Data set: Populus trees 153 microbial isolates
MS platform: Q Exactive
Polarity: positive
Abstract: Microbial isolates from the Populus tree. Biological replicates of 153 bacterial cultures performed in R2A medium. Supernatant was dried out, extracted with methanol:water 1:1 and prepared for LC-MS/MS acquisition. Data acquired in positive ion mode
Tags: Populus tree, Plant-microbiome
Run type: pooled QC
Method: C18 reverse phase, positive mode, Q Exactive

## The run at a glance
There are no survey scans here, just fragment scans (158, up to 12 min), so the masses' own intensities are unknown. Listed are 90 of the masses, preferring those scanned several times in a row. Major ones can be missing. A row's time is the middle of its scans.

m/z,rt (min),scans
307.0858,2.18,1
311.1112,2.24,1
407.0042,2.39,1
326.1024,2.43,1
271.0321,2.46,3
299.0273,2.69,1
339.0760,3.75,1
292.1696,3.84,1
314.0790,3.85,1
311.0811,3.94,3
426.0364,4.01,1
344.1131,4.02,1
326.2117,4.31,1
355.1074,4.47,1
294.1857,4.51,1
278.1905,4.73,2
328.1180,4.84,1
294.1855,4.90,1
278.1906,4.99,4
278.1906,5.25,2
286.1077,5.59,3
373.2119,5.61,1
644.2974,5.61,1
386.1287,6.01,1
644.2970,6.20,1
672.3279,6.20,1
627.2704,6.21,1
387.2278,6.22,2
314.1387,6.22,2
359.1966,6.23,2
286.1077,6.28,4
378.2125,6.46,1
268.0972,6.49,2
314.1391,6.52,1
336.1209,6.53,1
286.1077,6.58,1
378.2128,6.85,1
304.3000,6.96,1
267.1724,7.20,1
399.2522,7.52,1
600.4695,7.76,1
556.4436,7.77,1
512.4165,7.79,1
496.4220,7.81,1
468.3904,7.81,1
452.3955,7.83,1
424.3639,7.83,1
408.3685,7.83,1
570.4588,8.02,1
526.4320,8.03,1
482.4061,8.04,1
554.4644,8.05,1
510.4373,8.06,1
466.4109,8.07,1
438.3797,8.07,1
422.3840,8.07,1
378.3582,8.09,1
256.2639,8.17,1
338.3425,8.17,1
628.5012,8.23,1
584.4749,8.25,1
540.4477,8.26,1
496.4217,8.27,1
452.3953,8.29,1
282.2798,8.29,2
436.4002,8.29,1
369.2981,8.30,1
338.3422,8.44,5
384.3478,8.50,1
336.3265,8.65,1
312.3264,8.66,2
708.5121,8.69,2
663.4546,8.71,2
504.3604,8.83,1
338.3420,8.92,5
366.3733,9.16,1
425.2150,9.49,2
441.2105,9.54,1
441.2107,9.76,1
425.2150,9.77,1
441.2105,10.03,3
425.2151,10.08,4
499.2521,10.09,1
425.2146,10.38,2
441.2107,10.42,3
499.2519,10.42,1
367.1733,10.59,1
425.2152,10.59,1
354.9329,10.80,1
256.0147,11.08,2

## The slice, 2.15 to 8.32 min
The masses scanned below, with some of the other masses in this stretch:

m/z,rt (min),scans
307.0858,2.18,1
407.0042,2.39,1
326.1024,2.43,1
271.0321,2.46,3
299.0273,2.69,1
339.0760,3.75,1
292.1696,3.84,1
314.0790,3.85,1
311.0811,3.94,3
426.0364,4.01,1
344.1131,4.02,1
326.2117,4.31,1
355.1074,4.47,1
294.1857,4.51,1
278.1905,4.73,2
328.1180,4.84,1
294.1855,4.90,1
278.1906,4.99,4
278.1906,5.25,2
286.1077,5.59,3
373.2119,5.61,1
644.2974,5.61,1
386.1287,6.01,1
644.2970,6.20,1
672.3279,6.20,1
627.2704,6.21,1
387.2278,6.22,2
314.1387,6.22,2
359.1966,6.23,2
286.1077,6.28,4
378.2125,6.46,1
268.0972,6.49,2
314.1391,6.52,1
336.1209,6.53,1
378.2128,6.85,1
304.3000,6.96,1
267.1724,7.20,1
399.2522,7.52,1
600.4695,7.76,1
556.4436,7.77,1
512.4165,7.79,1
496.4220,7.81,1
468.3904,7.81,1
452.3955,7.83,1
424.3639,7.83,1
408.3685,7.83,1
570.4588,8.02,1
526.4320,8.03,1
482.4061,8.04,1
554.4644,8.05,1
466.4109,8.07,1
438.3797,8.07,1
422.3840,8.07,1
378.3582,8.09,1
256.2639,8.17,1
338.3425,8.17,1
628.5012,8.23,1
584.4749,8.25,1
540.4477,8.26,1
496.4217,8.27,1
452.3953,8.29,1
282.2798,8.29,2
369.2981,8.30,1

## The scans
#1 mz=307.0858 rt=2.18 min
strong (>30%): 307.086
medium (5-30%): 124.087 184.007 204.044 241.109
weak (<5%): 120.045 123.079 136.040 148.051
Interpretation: Peaks explained: 204.044 C6H10N3O3S+, 124.087 C6H10N3+. Likely Cc1cc(C)nc(NS(=O)(=O)c2ccc(NC=O)cc2)n1 (C13H14N4O3S, [M+H]+). Estimated probability 0.72. Likely class: Benzene and substituted derivatives.
Chance of each structure for C13H14N4O3S [M+H]+: Cc1cc(C)nc(NS(=O)(=O)c2ccc(NC=O)cc2)n1: 72% | something else: 28%

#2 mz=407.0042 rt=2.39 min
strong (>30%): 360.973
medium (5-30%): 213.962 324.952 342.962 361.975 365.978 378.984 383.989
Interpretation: Reads as inorganic or metal-containing ion. Estimated probability 0.80.

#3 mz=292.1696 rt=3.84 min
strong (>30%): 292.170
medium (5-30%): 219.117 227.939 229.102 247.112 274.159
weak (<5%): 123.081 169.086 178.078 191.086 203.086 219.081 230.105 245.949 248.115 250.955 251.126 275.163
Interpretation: Neutral losses: H2O to 274.159, C2H7N to 247.112. Assigned ions: 247.112 C18H15O+, 229.102 C18H13+. Ion C20H22NO+, likely [M+H]+ of C20H21NO; structure open. Estimated probability 0.84.
Chance of each structure for C20H21NO [M+H]+: Cotriptyline, CN(C)CC(=O)C=C1c2ccccc2CCc2ccccc21: 11% | CN(C)CCC=C1c2ccccc2C2OC2c2ccccc21: 9% | CN(C)CC1(O)C2c3ccccc3C3C(c4ccccc42)C31: 3% | something else: 77%

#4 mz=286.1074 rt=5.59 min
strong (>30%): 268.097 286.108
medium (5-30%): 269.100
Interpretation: Neutral losses: H2O to 268.097. Likely Coumarin 343, O=C(O)c1cc2cc3c4c(c2oc1=O)CCCN4CCC3 (C16H15NO4, [M+H]+). Estimated probability 0.81. Likely class: Coumarins and derivatives.
Chance of each structure for C16H15NO4 [M+H]+: Coumarin 343, O=C(O)c1cc2cc3c4c(c2oc1=O)CCCN4CCC3: 81% | something else: 19%

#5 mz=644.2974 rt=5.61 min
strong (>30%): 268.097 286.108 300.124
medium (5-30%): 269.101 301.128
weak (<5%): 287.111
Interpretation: Candidate ion formulas, none certain: C36H42N3O8+, score 0.14. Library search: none.

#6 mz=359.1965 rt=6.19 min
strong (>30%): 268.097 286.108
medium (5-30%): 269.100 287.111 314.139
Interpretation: Peaks explained: 314.139 C18H20NO4+, 286.108 C16H16NO4+. Ion formula probably C20H27N2O4+. Much of the strong signal is not assigned to this ion.

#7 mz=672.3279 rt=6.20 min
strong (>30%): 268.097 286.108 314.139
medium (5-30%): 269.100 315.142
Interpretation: Candidate ion formulas, none certain: C38H46N3O8+, score 0.09. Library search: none.

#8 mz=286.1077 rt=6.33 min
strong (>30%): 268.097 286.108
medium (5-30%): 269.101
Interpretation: Neutral losses: H2O to 268.097. Likely Coumarin 343, O=C(O)c1cc2cc3c4c(c2oc1=O)CCCN4CCC3 (C16H15NO4, [M+H]+). Estimated probability 0.81. Likely class: Coumarins and derivatives.
Chance of each structure for C16H15NO4 [M+H]+: Coumarin 343, O=C(O)c1cc2cc3c4c(c2oc1=O)CCCN4CCC3: 81% | something else: 19%

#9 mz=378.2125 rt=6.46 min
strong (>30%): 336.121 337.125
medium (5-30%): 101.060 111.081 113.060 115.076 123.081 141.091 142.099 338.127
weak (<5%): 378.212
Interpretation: Fragments with one fitting formula: 141.091 C8H13O2+, 123.081 C8H11O+, 115.076 C6H11O2+, 113.060 C6H9O2+, 101.060 C5H9O2+. No formula scored well. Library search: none.

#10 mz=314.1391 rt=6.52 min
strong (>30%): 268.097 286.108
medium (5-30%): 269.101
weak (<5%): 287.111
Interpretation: Fragment formulas: 286.108 C16H16NO4+, 268.097 C16H14NO3+. Coumarin 314, CCOC(=O)c1cc2cc3c4c(c2oc1=O)CCCN4CCC3; C18H19NO4, [M+H]+. No standard was run. Estimated probability 0.94. Likely class: Coumarins and derivatives.
Chance of each structure for C18H19NO4 [M+H]+: Coumarin 314, CCOC(=O)c1cc2cc3c4c(c2oc1=O)CCCN4CCC3: 94% | something else: 6%

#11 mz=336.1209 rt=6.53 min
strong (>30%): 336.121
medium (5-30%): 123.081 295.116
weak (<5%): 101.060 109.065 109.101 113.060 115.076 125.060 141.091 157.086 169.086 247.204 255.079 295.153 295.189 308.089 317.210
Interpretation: Elutes with scan 10, and the two masses fit one molecule, C18H19NO4, as [M+H]+ there and [M+Na]+ here. That would make the ion C18H19NNaO4+.

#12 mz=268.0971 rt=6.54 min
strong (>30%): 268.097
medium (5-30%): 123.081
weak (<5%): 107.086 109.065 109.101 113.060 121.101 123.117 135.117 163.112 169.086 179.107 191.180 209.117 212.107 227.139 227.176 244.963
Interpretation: Ion formula probably C16H14NO3+. This scan alone may not settle the call.

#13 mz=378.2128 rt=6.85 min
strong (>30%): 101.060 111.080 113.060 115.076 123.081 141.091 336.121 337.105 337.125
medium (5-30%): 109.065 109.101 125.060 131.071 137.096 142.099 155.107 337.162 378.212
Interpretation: Ion formula probably C17H32NO8+. Another ion of the same compound would help confirm this. Estimated probability 0.66.

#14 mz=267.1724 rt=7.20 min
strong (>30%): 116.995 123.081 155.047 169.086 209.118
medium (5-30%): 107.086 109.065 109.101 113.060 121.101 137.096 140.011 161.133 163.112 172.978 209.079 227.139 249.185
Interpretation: Ion C12H28O4P+, likely [M+H]+ of C12H27O4P; structure open. Estimated probability 0.85. Likely class: Organic phosphoric acids and derivatives. This scan alone may not settle the call.
Chance of each structure for C12H27O4P [M+H]+: Tributyl phosphate, CCCCOP(=O)(OCCCC)OCCCC: 38% | Triisobutyl phosphate, CC(C)COP(=O)(OCC(C)C)OCC(C)C: 5% | something else: 57%

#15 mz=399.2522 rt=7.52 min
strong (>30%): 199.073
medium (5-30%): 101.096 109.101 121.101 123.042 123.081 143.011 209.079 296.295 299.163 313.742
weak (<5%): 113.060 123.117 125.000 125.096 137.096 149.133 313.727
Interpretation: Assigned ions: 299.163 C12H28O6P+, 199.073 C6H16O5P+, 143.011 C2H8O5P+, 123.081 C8H11O+. Likely Tri(butoxyethyl)phosphate, CCCCOCCOP(=O)(OCCOCCCC)OCCOCCCC (C18H39O7P, [M+H]+). Estimated probability 0.89. Likely class: Organic phosphoric acids and derivatives.
Chance of each structure for C18H39O7P [M+H]+: Tri(butoxyethyl)phosphate, CCCCOCCOP(=O)(OCCOCCCC)OCCOCCCC: 89% | something else: 11%

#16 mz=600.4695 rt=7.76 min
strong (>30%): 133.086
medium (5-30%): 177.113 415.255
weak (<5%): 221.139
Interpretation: Assigned ions: 415.255 C18H39O10+, 177.113 C8H17O4+, 133.086 C6H13O3+. Likely Polidocanol, CCCCCCCCCCCCOCCOCCOCCOCCOCCOCCOCCOCCOCCO or a close isomer (C30H62O10, [M+NH4]+). Estimated probability 0.76. Likely class: Organooxygen compounds.

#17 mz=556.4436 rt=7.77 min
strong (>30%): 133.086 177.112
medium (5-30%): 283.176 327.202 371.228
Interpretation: Assigned product ions: 371.228 C16H35O9+, 327.202 C14H31O8+, 177.112 C8H17O4+, 133.086 C6H13O3+. [M+NH4]+ of C28H58O9; a weak lead is Octaethylene glycol monododecyl ether, CCCCCCCCCCCCOCCOCCOCCOCCOCCOCCOCCOCCO or something close to it. Estimated probability 0.68. Likely class: Organooxygen compounds.

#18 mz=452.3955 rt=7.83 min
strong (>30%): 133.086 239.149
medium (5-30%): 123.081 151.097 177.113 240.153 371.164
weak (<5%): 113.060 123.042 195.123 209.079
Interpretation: Ion C24H54NO6+, likely [M+NH4]+ of C24H50O6; structure open. Estimated probability 0.75. Likely class: Organooxygen compounds.

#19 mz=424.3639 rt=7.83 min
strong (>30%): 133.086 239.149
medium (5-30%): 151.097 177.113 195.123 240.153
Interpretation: Likely Laureth-5, CCCCCCCCCCCCOCCOCCOCCOCCOCCO or a close isomer (C22H46O6, [M+NH4]+). Estimated probability 0.79. Likely class: Organooxygen compounds.
Chance of each structure for C22H46O6 [M+NH4]+: Laureth-5, CCCCCCCCCCCCOCCOCCOCCOCCOCCO: 44% | CCCCCCCCCCC(C)OCCOCCOCCOCCOCCO: 17% | CCCCCCCCCC(CC)OCCOCCOCCOCCOCCO: 4% | CCCCCCCC(CCCC)OCCOCCOCCOCCOCCO: 3% | something else: 32%

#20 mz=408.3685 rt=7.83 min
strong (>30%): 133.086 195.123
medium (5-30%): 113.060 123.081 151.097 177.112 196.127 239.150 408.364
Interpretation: [M+NH4]+ of C22H46O5; a weak lead is 2-[2-[2-(2-tetradecoxyethoxy)ethoxy]ethoxy]ethanol, CCCCCCCCCCCCCCOCCOCCOCCOCCO or something close to it. Estimated probability 0.69. Likely class: Organooxygen compounds.

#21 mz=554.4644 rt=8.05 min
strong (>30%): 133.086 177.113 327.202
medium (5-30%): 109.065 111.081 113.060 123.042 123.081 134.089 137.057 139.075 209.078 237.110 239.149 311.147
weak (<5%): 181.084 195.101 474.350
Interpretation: Fragments with one fitting formula: 133.086 C6H13O3+, 123.081 C8H11O+, 113.060 C6H9O2+, 111.081 C7H11O+, 109.065 C7H9O+. Often a marker: 133.086 (polyethylene glycol unit); isomers are possible. No formula scored well. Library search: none.

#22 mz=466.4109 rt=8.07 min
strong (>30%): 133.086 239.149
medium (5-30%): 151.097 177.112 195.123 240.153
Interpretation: Fragment formulas: 239.149 C10H23O6+, 195.123 C8H19O5+, 151.097 C6H15O4+. Ion formula probably C25H56NO6+. Estimated probability 0.57.
Chance of each structure for C25H52O6 [M+NH4]+: CCCCCCCCCCCCCCCOCCOCCOCCOCCOCCO: 22% | CCCCCCCCCCCCCC(C)OCCOCCOCCOCCOCCO (in silico): 3% | something else: 75%

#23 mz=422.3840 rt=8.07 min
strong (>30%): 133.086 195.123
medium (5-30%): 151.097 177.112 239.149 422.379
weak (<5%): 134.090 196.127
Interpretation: Peaks explained: 195.123 C8H19O5+, 151.097 C6H15O4+. Ion C23H52NO5+, likely [M+NH4]+ of C23H48O5; structure open. Estimated probability 0.85. Likely class: Organooxygen compounds.
Chance of each structure for C23H48O5 [M+NH4]+: 2-[2-[2-(2-pentadecoxyethoxy)ethoxy]ethoxy]ethanol, CCCCCCCCCCCCCCCOCCOCCOCCOCCO: 48% | something else: 52%

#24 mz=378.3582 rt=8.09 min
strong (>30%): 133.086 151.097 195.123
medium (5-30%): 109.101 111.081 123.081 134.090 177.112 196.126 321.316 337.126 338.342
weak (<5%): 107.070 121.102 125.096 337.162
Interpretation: Fragments: 151.097 C6H15O4+, 123.081 C8H11O+, 111.081 C7H11O+, 109.101 C8H13+. [M+NH4]+ of C21H44O4; a weak lead is 2-[2-(2-pentadecoxyethoxy)ethoxy]ethanol, CCCCCCCCCCCCCCCOCCOCCOCCO or something close to it. Estimated probability 0.54.

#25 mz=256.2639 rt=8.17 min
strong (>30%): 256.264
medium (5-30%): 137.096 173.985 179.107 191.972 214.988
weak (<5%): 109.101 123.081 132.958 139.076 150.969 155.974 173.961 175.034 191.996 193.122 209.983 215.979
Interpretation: Ion formula probably C16H34NO+. Possibly formed in the source.

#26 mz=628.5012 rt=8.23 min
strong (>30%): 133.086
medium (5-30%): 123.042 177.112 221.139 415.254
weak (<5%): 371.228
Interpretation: Fragment formulas: 177.112 C8H17O4+, 133.086 C6H13O3+. [M+NH4]+ of C32H66O10; a weak lead is CCCCCCCCCCCCCCOCCOCCOCCOCCOCCOCCOCCOCCOCCO or something close to it. Estimated probability 0.51. Likely class: Organooxygen compounds.

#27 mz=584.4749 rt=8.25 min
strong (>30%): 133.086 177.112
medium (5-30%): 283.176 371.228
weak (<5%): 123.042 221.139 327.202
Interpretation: Fragment formulas: 371.228 C16H35O9+, 177.112 C8H17O4+, 133.086 C6H13O3+. Ion formula probably C30H66NO9+. Estimated probability 0.66. Likely class: Organooxygen compounds.
Chance of each structure for C30H62O9 [M+NH4]+: CCCCCCCCCCCCCCOCCOCCOCCOCCOCCOCCOCCOCCO: 47% | something else: 53%

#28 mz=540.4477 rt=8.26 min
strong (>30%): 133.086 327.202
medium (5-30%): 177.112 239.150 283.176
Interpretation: Fragment formulas: 327.202 C14H31O8+, 283.176 C12H27O7+, 239.150 C10H23O6+. [M+NH4]+ of C28H58O8; a weak lead is CCCCCCCCCCCCCCOCCOCCOCCOCCOCCOCCOCCO or something close to it. Estimated probability 0.51. Likely class: Organooxygen compounds.

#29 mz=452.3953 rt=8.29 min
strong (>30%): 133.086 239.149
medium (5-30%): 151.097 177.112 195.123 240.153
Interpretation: Fragment formulas: 239.149 C10H23O6+, 151.097 C6H15O4+. Ion C24H54NO6+, likely [M+NH4]+ of C24H50O6; structure open. Estimated probability 0.75. Likely class: Organooxygen compounds.

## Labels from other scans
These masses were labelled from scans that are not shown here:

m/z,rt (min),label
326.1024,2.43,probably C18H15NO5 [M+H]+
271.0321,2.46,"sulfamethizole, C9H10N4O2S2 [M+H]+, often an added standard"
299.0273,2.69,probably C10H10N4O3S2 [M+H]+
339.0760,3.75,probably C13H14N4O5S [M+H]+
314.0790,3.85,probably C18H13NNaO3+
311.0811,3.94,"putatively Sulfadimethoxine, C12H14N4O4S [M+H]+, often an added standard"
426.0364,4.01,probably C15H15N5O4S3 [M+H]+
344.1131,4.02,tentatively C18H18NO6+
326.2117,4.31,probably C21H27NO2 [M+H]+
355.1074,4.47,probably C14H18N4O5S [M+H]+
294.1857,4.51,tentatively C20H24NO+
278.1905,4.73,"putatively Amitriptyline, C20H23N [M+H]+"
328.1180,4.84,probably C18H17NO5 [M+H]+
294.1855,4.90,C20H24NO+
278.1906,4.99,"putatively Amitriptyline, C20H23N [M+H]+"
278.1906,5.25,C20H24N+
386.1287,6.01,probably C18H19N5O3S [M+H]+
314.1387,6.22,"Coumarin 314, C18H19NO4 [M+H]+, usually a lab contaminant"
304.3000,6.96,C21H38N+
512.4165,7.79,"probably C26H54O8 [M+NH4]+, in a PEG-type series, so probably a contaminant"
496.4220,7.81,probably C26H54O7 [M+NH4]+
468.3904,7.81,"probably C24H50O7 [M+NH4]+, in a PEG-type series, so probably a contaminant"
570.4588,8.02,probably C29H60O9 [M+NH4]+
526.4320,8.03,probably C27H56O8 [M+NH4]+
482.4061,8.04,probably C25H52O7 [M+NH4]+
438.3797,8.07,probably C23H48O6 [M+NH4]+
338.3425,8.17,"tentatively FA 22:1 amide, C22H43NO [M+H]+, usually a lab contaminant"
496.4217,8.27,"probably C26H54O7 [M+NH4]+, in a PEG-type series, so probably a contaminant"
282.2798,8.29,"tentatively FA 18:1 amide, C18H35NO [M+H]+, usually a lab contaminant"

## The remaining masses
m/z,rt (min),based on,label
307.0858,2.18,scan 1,"likely Cc1cc(C)nc(NS(=O)(=O)c2ccc(NC=O)cc2)n1, C13H14N4O3S [M+H]+"
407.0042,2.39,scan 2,probably an inorganic or metal-containing ion
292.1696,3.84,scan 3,probably C20H21NO [M+H]+
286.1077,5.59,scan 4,"likely Coumarin 343, C16H15NO4 [M+H]+, usually a lab contaminant"
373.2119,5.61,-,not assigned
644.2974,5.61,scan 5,not assigned
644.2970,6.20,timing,"probably [2M+NH4]+ of the molecule that gives 314.1387 (Coumarin 314), usually a lab contaminant"
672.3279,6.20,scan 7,not assigned
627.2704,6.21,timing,"probably [2M+H]+ of the molecule that gives 314.1387 (Coumarin 314), usually a lab contaminant"
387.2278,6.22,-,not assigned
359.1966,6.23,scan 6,tentatively C20H27N2O4+ (the spectrum may be mixed)
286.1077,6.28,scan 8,"likely Coumarin 343, C16H15NO4 [M+H]+, usually a lab contaminant"
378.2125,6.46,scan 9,not assigned
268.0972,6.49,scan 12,tentatively C16H14NO3+
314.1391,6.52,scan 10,"Coumarin 314, C18H19NO4 [M+H]+, usually a lab contaminant"
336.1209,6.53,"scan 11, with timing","probably [M+Na]+ of the molecule that gives 314.1391 (Coumarin 314), usually a lab contaminant"
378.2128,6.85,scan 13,tentatively C17H32NO8+
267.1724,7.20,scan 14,probably C12H27O4P [M+H]+
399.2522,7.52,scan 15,"likely Tri(butoxyethyl)phosphate, C18H39O7P [M+H]+, usually a lab contaminant"
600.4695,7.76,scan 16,"likely Polidocanol or an isomer, C30H62O10 [M+NH4]+, usually a lab contaminant"
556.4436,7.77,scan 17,"tentatively Octaethylene glycol monododecyl ether or an isomer, C28H58O9 [M+NH4]+, usually a lab contaminant"
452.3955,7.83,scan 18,probably C24H50O6 [M+NH4]+
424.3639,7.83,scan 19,"likely Laureth-5 or an isomer, C22H46O6 [M+NH4]+, usually a lab contaminant"
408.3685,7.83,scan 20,"tentatively 2-[2-[2-(2-tetradecoxyethoxy)ethoxy]ethoxy]ethanol or an isomer, C22H46O5 [M+NH4]+, usually a lab contaminant"
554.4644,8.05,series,"probably a PEG-type polymer or detergent, one of a series 44.026 Da apart in neutral mass"
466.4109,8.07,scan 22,"tentatively C25H56NO6+, in a PEG-type series, so probably a contaminant"
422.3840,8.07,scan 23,"probably C23H48O5 [M+NH4]+, in a PEG-type series, so probably a contaminant"
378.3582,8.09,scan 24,"tentatively 2-[2-(2-pentadecoxyethoxy)ethoxy]ethanol or an isomer, C21H44O4 [M+NH4]+, usually a lab contaminant"
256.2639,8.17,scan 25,tentatively C16H34NO+
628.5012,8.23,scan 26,"tentatively CCCCCCCCCCCCCCOCCOCCOCCOCCOCCOCCOCCOCCOCCO or an isomer, C32H66O10 [M+NH4]+, usually a lab contaminant"
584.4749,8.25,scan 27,"tentatively C30H66NO9+, in a PEG-type series, so probably a contaminant"
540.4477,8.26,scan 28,"tentatively CCCCCCCCCCCCCCOCCOCCOCCOCCOCCOCCOCCO or an isomer, C28H58O8 [M+NH4]+, usually a lab contaminant"
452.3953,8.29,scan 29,"probably C24H50O6 [M+NH4]+, in a PEG-type series, so probably a contaminant"
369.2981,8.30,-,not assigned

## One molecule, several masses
- At 6.22 min, 3 masses probably come from one molecule, Coumarin 314 (C18H19NO4), usually a lab contaminant: 314.1387 [M+H]+, 627.2704 [2M+H]+ and 644.2970 [2M+NH4]+.
- At 6.52 min, 2 masses probably come from one molecule, Coumarin 314 (C18H19NO4), usually a lab contaminant: 314.1391 [M+H]+ and 336.1209 [M+Na]+.